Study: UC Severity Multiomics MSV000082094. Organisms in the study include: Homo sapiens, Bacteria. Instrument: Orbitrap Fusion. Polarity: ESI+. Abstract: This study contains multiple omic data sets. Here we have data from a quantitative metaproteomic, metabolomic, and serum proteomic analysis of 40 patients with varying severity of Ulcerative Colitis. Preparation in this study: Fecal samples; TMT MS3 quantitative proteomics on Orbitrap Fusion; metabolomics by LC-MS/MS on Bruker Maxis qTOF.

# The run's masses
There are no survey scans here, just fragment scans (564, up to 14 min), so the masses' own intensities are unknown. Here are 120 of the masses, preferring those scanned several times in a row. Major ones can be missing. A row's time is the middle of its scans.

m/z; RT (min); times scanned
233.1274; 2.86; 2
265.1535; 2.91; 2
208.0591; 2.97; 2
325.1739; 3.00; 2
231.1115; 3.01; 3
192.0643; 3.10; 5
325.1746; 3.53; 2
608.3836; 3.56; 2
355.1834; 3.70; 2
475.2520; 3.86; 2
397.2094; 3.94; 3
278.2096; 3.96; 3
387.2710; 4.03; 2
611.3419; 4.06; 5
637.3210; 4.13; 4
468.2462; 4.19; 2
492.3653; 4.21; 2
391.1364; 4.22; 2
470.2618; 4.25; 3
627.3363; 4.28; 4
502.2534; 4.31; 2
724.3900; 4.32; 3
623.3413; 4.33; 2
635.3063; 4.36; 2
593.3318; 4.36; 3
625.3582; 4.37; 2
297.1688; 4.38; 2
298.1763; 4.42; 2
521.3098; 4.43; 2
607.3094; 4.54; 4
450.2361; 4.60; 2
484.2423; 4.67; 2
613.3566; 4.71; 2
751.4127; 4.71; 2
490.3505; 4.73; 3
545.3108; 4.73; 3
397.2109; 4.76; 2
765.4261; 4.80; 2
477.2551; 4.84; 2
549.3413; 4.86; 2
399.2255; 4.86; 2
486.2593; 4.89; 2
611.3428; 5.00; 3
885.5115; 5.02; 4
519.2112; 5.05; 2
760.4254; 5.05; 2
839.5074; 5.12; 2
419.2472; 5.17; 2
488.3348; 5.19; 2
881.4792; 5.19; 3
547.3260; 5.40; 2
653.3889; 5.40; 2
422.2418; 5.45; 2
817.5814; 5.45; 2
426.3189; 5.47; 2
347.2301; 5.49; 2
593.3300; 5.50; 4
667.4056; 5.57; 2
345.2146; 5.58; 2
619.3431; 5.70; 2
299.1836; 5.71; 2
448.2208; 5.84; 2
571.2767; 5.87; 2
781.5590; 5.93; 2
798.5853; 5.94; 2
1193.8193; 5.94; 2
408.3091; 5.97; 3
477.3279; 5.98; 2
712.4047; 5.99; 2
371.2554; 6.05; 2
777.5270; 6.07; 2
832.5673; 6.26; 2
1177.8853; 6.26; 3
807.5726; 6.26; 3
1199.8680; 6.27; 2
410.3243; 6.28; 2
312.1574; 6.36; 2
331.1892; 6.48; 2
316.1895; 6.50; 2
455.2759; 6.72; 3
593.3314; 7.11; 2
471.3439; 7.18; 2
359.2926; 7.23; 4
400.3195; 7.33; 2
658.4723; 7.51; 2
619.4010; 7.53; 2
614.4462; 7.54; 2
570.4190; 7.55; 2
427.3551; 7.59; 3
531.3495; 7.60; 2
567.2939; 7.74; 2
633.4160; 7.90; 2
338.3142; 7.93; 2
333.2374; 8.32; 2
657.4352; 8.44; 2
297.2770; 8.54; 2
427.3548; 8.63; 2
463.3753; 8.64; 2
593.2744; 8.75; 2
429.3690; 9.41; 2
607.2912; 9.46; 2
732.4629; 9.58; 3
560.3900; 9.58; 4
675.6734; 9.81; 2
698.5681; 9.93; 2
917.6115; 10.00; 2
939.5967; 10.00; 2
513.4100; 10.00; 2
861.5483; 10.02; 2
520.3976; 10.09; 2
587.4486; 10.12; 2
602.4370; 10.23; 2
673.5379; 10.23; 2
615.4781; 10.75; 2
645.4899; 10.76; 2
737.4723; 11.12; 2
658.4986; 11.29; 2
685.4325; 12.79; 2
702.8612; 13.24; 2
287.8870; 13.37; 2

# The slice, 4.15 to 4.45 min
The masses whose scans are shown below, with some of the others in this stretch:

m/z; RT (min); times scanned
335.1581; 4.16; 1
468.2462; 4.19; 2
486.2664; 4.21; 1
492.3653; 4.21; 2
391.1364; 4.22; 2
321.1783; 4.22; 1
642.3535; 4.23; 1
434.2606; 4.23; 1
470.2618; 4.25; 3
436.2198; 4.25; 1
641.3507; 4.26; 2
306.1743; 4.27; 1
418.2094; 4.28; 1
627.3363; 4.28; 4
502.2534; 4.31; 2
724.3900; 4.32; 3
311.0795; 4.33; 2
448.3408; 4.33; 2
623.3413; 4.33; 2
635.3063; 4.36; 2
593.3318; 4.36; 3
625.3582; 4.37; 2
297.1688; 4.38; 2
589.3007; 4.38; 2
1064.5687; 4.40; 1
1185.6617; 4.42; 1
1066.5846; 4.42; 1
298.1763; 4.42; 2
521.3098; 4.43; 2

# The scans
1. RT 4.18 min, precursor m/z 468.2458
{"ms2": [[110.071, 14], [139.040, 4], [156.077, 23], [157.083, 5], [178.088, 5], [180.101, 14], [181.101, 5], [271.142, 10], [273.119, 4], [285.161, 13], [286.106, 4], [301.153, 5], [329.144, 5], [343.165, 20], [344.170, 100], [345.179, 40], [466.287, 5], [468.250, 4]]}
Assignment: Tentative composition C26H34N3O5+. May be an in-source fragment.
Fragment ions:
  468.250 C26H34N3O5+ (precursor)
  345.179 C19H25N2O4+
  343.165 C19H23N2O4+
  301.153 C17H21N2O3+
  286.106 C16H16NO4+
  271.142 C16H19N2O2+
  181.101 C14H13+
  180.101 C10H14NO2+
  110.071 C5H8N3+

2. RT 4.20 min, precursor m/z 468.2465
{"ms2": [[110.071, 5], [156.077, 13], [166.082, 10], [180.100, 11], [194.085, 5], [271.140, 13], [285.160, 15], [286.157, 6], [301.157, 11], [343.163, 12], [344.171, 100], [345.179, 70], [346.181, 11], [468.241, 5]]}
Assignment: Tentative formulas, best first: C26H34N3O5+ 0.29. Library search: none.

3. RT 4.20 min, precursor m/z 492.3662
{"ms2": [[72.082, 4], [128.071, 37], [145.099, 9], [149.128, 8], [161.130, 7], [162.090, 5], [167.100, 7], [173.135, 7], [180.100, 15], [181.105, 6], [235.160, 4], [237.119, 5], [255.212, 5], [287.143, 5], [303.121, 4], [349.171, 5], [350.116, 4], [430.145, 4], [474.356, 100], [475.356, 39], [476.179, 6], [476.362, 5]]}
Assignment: Tentative composition C29H50NO5+.
Fragment ions:
  474.356 C29H48NO4+
  180.100 C10H14NO2+
  162.090 C10H12NO+
  145.099 C11H13+
  128.071 C6H10NO2+

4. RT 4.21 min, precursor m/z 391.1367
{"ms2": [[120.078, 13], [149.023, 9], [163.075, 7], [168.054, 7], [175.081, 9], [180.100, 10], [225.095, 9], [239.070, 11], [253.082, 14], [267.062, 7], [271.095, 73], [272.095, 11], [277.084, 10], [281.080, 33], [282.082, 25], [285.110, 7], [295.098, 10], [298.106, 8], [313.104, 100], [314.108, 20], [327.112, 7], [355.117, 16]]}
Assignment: Tentative composition C20H23O8+.
Fragment ions:
  355.117 C20H19O6+
  313.104 C18H17O5+
  285.110 C17H17O4+
  281.080 C17H13O4+
  277.084 C18H13O3+
  271.095 C16H15O4+
  239.070 C15H11O3+
  225.095 C8H17O7+
  163.075 C10H11O2+
  149.023 C8H5O3+

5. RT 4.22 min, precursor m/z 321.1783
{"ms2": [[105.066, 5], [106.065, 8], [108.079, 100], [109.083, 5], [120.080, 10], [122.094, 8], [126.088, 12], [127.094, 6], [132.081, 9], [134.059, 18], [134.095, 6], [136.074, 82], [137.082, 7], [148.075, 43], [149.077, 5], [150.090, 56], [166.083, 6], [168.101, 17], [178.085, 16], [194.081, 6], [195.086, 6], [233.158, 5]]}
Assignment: Likely formula C17H24N2O4 ([M+H]+, ion C17H25N2O4+). A better scan would help confirm this.
Fragment ions:
  194.081 C10H12NO3+
  178.085 C10H12NO2+
  168.101 C9H14NO2+
  150.090 C9H12NO+
  148.075 C9H10NO+
  136.074 C8H10NO+
  134.095 C9H12N+
  134.059 C8H8NO+
  132.081 C9H10N+
  120.080 C8H10N+
  108.079 C7H10N+
  106.065 C7H8N+
  105.066 C3H9N2O2+

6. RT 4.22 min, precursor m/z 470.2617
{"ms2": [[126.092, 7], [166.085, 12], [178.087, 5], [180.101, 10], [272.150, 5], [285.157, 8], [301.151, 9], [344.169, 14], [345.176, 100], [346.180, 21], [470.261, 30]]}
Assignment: Tentative composition C26H36N3O5+. A better scan would help confirm this. Some main peaks are unassigned, so the spectrum may be mixed.

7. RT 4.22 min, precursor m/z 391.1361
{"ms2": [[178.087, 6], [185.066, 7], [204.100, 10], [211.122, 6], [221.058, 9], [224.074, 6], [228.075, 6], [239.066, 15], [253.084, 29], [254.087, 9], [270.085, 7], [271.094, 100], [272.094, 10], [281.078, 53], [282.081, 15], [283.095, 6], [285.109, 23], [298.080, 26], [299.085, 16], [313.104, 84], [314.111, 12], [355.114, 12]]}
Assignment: Tentative composition C20H23O8+.
Fragment ions:
  355.114 C20H19O6+
  313.104 C18H17O5+
  285.109 C17H17O4+
  283.095 C17H15O4+
  281.078 C17H13O4+
  271.094 C16H15O4+
  253.084 C16H13O3+
  185.066 C5H13O7+

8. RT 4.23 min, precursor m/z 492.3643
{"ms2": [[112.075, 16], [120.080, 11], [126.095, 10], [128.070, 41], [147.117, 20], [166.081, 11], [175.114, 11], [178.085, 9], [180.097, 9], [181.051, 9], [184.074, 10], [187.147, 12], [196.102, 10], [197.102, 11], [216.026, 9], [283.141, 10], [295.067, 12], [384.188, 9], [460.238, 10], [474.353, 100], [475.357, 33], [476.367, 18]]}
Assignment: Tentative composition C29H50NO5+.
Fragment ions:
  474.353 C29H48NO4+
  187.147 C14H19+
  178.085 C10H12NO2+
  147.117 C11H15+
  128.070 C6H10NO2+
  120.080 C8H10N+
  112.075 C6H10NO+

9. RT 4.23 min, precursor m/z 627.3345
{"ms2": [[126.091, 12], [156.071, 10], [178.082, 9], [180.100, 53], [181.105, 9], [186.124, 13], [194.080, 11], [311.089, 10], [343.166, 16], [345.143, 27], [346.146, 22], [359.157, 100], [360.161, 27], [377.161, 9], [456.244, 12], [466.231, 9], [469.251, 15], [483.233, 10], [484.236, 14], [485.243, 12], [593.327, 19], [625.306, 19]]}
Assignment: Tentative formulas, best first: C33H47N4O8+ 0.14. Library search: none.

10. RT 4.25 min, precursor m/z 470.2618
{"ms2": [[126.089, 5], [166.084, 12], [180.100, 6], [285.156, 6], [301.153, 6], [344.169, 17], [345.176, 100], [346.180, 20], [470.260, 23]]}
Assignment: Tentative composition C26H36N3O5+. A better scan would help confirm this. Some main peaks are unassigned, so the spectrum may be mixed.

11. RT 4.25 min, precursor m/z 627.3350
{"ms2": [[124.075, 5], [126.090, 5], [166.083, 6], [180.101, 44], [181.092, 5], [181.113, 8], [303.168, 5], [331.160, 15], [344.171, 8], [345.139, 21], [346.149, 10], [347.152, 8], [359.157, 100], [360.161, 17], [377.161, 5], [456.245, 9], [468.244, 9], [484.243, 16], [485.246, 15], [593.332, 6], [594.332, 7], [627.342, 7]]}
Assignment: Tentative composition C33H47N4O8+. Another ion of the same compound would help confirm this.
Fragment ions:
  627.342 C33H47N4O8+ (precursor)
  456.245 C25H34N3O5+
  377.161 C21H21N4O3+
  347.152 C13H23N4O7+
  346.149 C15H24NO8+
  345.139 C13H21N4O7+
  331.160 C13H23N4O6+
  303.168 C17H23N2O3+
  181.092 C4H13N4O4+
  180.101 C10H14NO2+
  126.090 C7H12NO+
  124.075 C7H10NO+

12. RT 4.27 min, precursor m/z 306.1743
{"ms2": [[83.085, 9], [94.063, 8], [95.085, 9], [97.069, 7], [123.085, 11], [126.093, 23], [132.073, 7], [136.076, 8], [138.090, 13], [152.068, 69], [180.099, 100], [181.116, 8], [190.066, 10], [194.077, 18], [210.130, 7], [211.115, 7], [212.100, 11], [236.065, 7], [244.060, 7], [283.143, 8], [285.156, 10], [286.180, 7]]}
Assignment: By mass alone: 95.085 C7H11+, 83.085 C6H11+. Formula: undetermined. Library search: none.

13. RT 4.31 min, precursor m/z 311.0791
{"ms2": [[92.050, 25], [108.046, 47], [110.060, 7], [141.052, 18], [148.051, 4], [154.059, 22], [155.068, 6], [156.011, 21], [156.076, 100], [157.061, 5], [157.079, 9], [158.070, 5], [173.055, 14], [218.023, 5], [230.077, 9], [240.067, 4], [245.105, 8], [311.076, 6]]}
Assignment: Likely Sulfadimethoxine, COc1cc(NS(=O)(=O)c2ccc(N)cc2)nc(OC)n1 (C12H14N4O4S, [M+H]+).
Fragment ions:
  240.067 C11H14NO3S+
  218.023 C6H8N3O4S+ (*S(=O)(=O)Nc1cc(OC)nc(OC)n1)
  173.055 C6H9N2O4+
  158.070 C9H8N3+
  157.061 C6H9N2O3+
  156.076 C6H10N3O2+ (*Nc1cc(OC)nc(OC)n1)
  156.011 C6H6NO2S+ (*S(=O)(=O)c1ccc(N)cc1)
  148.051 C7H6N3O+
  110.060 C6H8NO+
Structure candidates for C12H14N4O4S [M+H]+, most likely first:
  0.74 Sulfadimethoxine, COc1cc(NS(=O)(=O)c2ccc(N)cc2)nc(OC)n1
  0.09 sulphamoprine, COc1cc(OC)nc(NS(=O)(=O)c2ccc(N)cc2)n1
  0.05 Sulfadoxine, COc1ncnc(NS(=O)(=O)c2ccc(N)cc2)c1OC
  0.12 something else

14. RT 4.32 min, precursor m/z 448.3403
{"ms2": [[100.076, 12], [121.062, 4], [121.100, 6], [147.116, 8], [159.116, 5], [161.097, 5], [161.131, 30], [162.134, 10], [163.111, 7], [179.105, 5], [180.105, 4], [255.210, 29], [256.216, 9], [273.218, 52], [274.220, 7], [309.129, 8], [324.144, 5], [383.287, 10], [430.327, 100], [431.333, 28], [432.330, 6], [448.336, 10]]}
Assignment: The ion is C27H46NO4+. Class: Steroids and steroid derivatives.
Fragment ions:
  448.336 C27H46NO4+ (precursor)
  430.327 C27H44NO3+
  273.218 C19H29O+
  255.210 C19H27+
  179.105 C11H15O2+
  163.111 C11H15O+
  161.131 C12H17+
  159.116 C12H15+
  147.116 C11H15+
  121.100 C9H13+
  100.076 C5H10NO+

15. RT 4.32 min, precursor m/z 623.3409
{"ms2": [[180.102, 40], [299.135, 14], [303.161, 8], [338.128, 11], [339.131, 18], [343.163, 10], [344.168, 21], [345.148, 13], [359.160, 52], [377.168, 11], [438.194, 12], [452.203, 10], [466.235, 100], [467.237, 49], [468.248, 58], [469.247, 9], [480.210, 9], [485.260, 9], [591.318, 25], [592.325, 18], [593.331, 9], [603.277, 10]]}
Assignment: Losses from the precursor: CH4O to 591.318. Formula: undetermined. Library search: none.

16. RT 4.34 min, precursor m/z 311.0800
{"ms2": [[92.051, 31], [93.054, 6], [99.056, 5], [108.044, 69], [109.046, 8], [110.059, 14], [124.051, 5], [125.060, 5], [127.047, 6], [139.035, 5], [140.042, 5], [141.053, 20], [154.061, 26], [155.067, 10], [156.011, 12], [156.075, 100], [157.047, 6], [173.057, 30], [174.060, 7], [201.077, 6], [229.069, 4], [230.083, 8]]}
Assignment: Likely Sulfadimethoxine, COc1cc(NS(=O)(=O)c2ccc(N)cc2)nc(OC)n1 (C12H14N4O4S, [M+H]+). Class: Benzene and substituted derivatives.
Fragment ions:
  229.069 C11H9N4O2+
  201.077 C10H9N4O+
  156.075 C6H10N3O2+ (*Nc1cc(OC)nc(OC)n1)
  156.011 C6H6NO2S+ (*S(=O)(=O)c1ccc(N)cc1)
  154.061 C6H8N3O2+ (*Nc1cc(OC)nc(OC)n1)
  125.060 C7H9O2+
  124.051 C5H6N3O+
  110.059 C6H8NO+
  108.044 C6H6NO+
Structure candidates for C12H14N4O4S [M+H]+, most likely first:
  0.76 Sulfadimethoxine, COc1cc(NS(=O)(=O)c2ccc(N)cc2)nc(OC)n1
  0.08 Sulfadoxine, COc1ncnc(NS(=O)(=O)c2ccc(N)cc2)c1OC
  0.07 sulphamoprine, COc1cc(OC)nc(NS(=O)(=O)c2ccc(N)cc2)n1
  0.09 something else

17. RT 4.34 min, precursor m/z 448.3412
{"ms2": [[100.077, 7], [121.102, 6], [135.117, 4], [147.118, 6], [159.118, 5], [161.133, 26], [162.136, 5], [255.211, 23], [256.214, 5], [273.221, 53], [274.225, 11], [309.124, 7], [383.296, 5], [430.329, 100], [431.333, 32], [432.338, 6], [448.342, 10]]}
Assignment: The ion is C27H46NO4+.
Fragment ions:
  448.342 C27H46NO4+ (precursor)
  430.329 C27H44NO3+
  383.296 C26H39O2+
  273.221 C19H29O+
  255.211 C19H27+
  135.117 C10H15+
  121.102 C9H13+
  100.077 C5H10NO+

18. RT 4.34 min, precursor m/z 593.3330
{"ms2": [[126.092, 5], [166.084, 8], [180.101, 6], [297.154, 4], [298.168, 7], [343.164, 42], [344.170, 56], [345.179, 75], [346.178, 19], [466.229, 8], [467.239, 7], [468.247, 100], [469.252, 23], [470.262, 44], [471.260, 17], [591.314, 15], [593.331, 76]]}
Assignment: Likely formula C33H44N4O6 ([M+H]+, ion C33H45N4O6+). Class: Tetrapyrroles and derivatives.
Fragment ions:
  593.331 C33H45N4O6+ (precursor)
  470.262 C26H36N3O5+
  468.247 C26H34N3O5+
  467.239 C28H35O6+
  466.229 C26H32N3O5+
  346.178 C23H24NO2+
  345.179 C19H25N2O4+
  343.164 C19H23N2O4+
  297.154 C13H21N4O4+
  180.101 C10H14NO2+
  126.092 C7H12NO+
Structure candidates for C33H44N4O6 [M+H]+, most likely first:
  0.12 CCC1=C(C)C(=O)NC1CC1=NC(=Cc2[nH]c(CC3NC(=O)C(CC)C3C)c(C)c2CCC(=O)O)C(CCC(=O)O)=C1C (in silico)
  0.04 CCC=C(C)C(Cc1[nH]c(C=C2N=C(CC3NC(=O)C(C)=C3CC)C(C)=C2CCC(=O)O)c(CCC(=O)O)c1C)NC=O
  0.84 something else

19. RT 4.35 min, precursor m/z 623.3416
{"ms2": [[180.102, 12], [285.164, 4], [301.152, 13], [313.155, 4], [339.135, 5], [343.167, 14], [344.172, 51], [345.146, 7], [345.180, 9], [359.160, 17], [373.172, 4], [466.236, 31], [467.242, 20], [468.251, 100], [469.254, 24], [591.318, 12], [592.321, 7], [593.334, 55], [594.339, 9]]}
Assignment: Losses from the precursor: CH2O to 593.334, CH4O to 591.318. Formula: undetermined. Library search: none.

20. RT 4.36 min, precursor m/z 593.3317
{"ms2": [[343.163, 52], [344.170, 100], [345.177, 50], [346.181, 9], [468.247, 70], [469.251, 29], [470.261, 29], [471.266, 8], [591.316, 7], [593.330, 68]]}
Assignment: Likely formula C33H44N4O6 ([M+H]+, ion C33H45N4O6+). Class: Tetrapyrroles and derivatives.
Fragment ions:
  593.330 C33H45N4O6+ (precursor)
  470.261 C26H36N3O5+
  468.247 C26H34N3O5+
  343.163 C19H23N2O4+
Structure candidates for C33H44N4O6 [M+H]+, most likely first:
  0.12 CCC1=C(C)C(=O)NC1CC1=NC(=Cc2[nH]c(CC3NC(=O)C(CC)C3C)c(C)c2CCC(=O)O)C(CCC(=O)O)=C1C (in silico)
  0.04 CCC=C(C)C(Cc1[nH]c(C=C2N=C(CC3NC(=O)C(C)=C3CC)C(C)=C2CCC(=O)O)c(CCC(=O)O)c1C)NC=O
  0.84 something else

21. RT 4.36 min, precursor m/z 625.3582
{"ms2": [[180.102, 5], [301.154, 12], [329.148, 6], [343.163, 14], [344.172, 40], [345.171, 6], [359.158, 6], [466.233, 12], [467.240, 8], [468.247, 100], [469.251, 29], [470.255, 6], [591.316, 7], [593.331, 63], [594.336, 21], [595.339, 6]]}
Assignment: Likely formula C34H48N4O7 ([M+H]+, ion C34H49N4O7+).
Fragment ions:
  593.331 C33H45N4O6+
  591.316 C33H43N4O6+
  468.247 C26H34N3O5+
  467.240 C28H35O6+
  359.158 C19H23N2O5+
  344.172 C22H22N3O+
  329.148 C18H21N2O4+
  301.154 C17H21N2O3+
  180.102 C10H14NO2+

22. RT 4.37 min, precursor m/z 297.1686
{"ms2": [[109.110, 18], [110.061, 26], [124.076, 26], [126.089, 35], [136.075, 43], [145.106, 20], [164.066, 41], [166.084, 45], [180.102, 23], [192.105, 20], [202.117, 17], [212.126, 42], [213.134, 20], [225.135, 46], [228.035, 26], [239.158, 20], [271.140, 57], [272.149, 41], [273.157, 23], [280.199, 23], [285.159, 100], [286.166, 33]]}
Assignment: By mass alone: 124.076 C7H10NO+, 110.061 C6H8NO+. Formula: undetermined. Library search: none.

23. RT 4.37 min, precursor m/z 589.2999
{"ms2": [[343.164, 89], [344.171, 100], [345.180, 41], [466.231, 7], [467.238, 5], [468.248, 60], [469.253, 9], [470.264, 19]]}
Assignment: Likely formula C33H40N4O6 ([M+H]+, ion C33H41N4O6+). Class: Tetrapyrroles and derivatives. A better scan would help confirm this.
Fragment ions:
  467.238 C28H35O6+
  466.231 C26H32N3O5+
  345.180 C19H25N2O4+
  343.164 C19H23N2O4+
Structure candidates for C33H40N4O6 [M+H]+, most likely first:
  0.47 C=CC1=C(C)C(CC2=NC(=Cc3[nH]c(CC4NC(=O)C(C)=C4CC)c(C)c3CCC(=O)O)C(CCC(=O)O)=C2C)NC1=O
  0.53 something else

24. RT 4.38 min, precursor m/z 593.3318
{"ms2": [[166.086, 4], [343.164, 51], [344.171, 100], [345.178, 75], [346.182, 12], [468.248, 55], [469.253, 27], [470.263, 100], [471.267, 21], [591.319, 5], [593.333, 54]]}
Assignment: Likely formula C33H44N4O6 ([M+H]+, ion C33H45N4O6+).
Fragment ions:
  593.333 C33H45N4O6+ (precursor)
  470.263 C26H36N3O5+
  343.164 C19H23N2O4+
  166.086 C9H12NO2+
Structure candidates for C33H44N4O6 [M+H]+, most likely first:
  0.49 Urobilinogen, CCC1=C(C)C(Cc2[nH]c(Cc3[nH]c(CC4NC(=O)C(C)=C4CC)c(C)c3CCC(=O)O)c(CCC(=O)O)c2C)NC1=O
  0.03 CCC1=C(C)C(Cc2[nH]c(Cc3[nH]c(CC4NC(=O)C(CC)=C4C)c(C)c3CCC(=O)O)c(CCC(=O)O)c2C)NC1=O
  0.03 CCC=C(C)C(Cc1[nH]c(C=C2N=C(CC3NC(=O)C(C)=C3CC)C(C)=C2CCC(=O)O)c(CCC(=O)O)c1C)NC=O
  0.45 something else

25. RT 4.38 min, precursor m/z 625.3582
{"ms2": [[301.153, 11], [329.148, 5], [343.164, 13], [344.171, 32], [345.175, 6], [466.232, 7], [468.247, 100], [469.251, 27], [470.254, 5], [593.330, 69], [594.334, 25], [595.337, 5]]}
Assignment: Likely formula C34H48N4O7 ([M+H]+, ion C34H49N4O7+). Class: Tetrapyrroles and derivatives.
Fragment ions:
  593.330 C33H45N4O6+
  468.247 C26H34N3O5+
  466.232 C26H32N3O5+
  344.171 C16H26NO7+
  343.164 C19H23N2O4+
  329.148 C18H21N2O4+
  301.153 C17H21N2O3+

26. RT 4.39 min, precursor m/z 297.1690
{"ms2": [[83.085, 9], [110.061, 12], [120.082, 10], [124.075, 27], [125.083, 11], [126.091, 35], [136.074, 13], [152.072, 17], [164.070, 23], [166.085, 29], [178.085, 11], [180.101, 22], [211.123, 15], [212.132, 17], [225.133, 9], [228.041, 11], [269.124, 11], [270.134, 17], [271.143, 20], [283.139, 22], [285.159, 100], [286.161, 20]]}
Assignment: By mass alone: 110.061 C6H8NO+, 83.085 C6H11+. Formula: undetermined. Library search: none.

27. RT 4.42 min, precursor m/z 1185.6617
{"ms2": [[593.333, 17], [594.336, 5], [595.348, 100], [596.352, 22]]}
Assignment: Tentative composition C66H89N8O12+. Another ion of the same compound would help confirm this. Some main peaks are unassigned, so the spectrum may be mixed.

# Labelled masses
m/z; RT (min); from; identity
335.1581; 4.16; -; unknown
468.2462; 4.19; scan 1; tentatively C26H34N3O5+
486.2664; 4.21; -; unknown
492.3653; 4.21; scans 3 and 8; tentatively C29H50NO5+
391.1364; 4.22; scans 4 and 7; tentatively C20H23O8+
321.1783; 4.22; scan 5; probably C17H24N2O4 [M+H]+
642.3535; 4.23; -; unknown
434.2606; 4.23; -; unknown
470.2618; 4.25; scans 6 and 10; tentatively C26H36N3O5+ (the spectrum may be mixed)
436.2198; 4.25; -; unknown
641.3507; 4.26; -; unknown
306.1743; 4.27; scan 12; unknown
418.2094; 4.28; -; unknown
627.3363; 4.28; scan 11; tentatively C33H47N4O8+
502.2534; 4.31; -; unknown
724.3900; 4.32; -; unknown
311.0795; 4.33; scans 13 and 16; likely Sulfadimethoxine, C12H14N4O4S [M+H]+, often an added standard
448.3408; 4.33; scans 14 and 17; C27H46NO4+
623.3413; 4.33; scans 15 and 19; unknown
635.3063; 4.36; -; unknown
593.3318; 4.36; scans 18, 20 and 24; probably C33H44N4O6 [M+H]+
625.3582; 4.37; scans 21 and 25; probably C34H48N4O7 [M+H]+
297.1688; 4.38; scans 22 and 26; unknown
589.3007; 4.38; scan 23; probably C33H40N4O6 [M+H]+
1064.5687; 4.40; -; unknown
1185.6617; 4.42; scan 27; tentatively C66H89N8O12+ (the spectrum may be mixed)
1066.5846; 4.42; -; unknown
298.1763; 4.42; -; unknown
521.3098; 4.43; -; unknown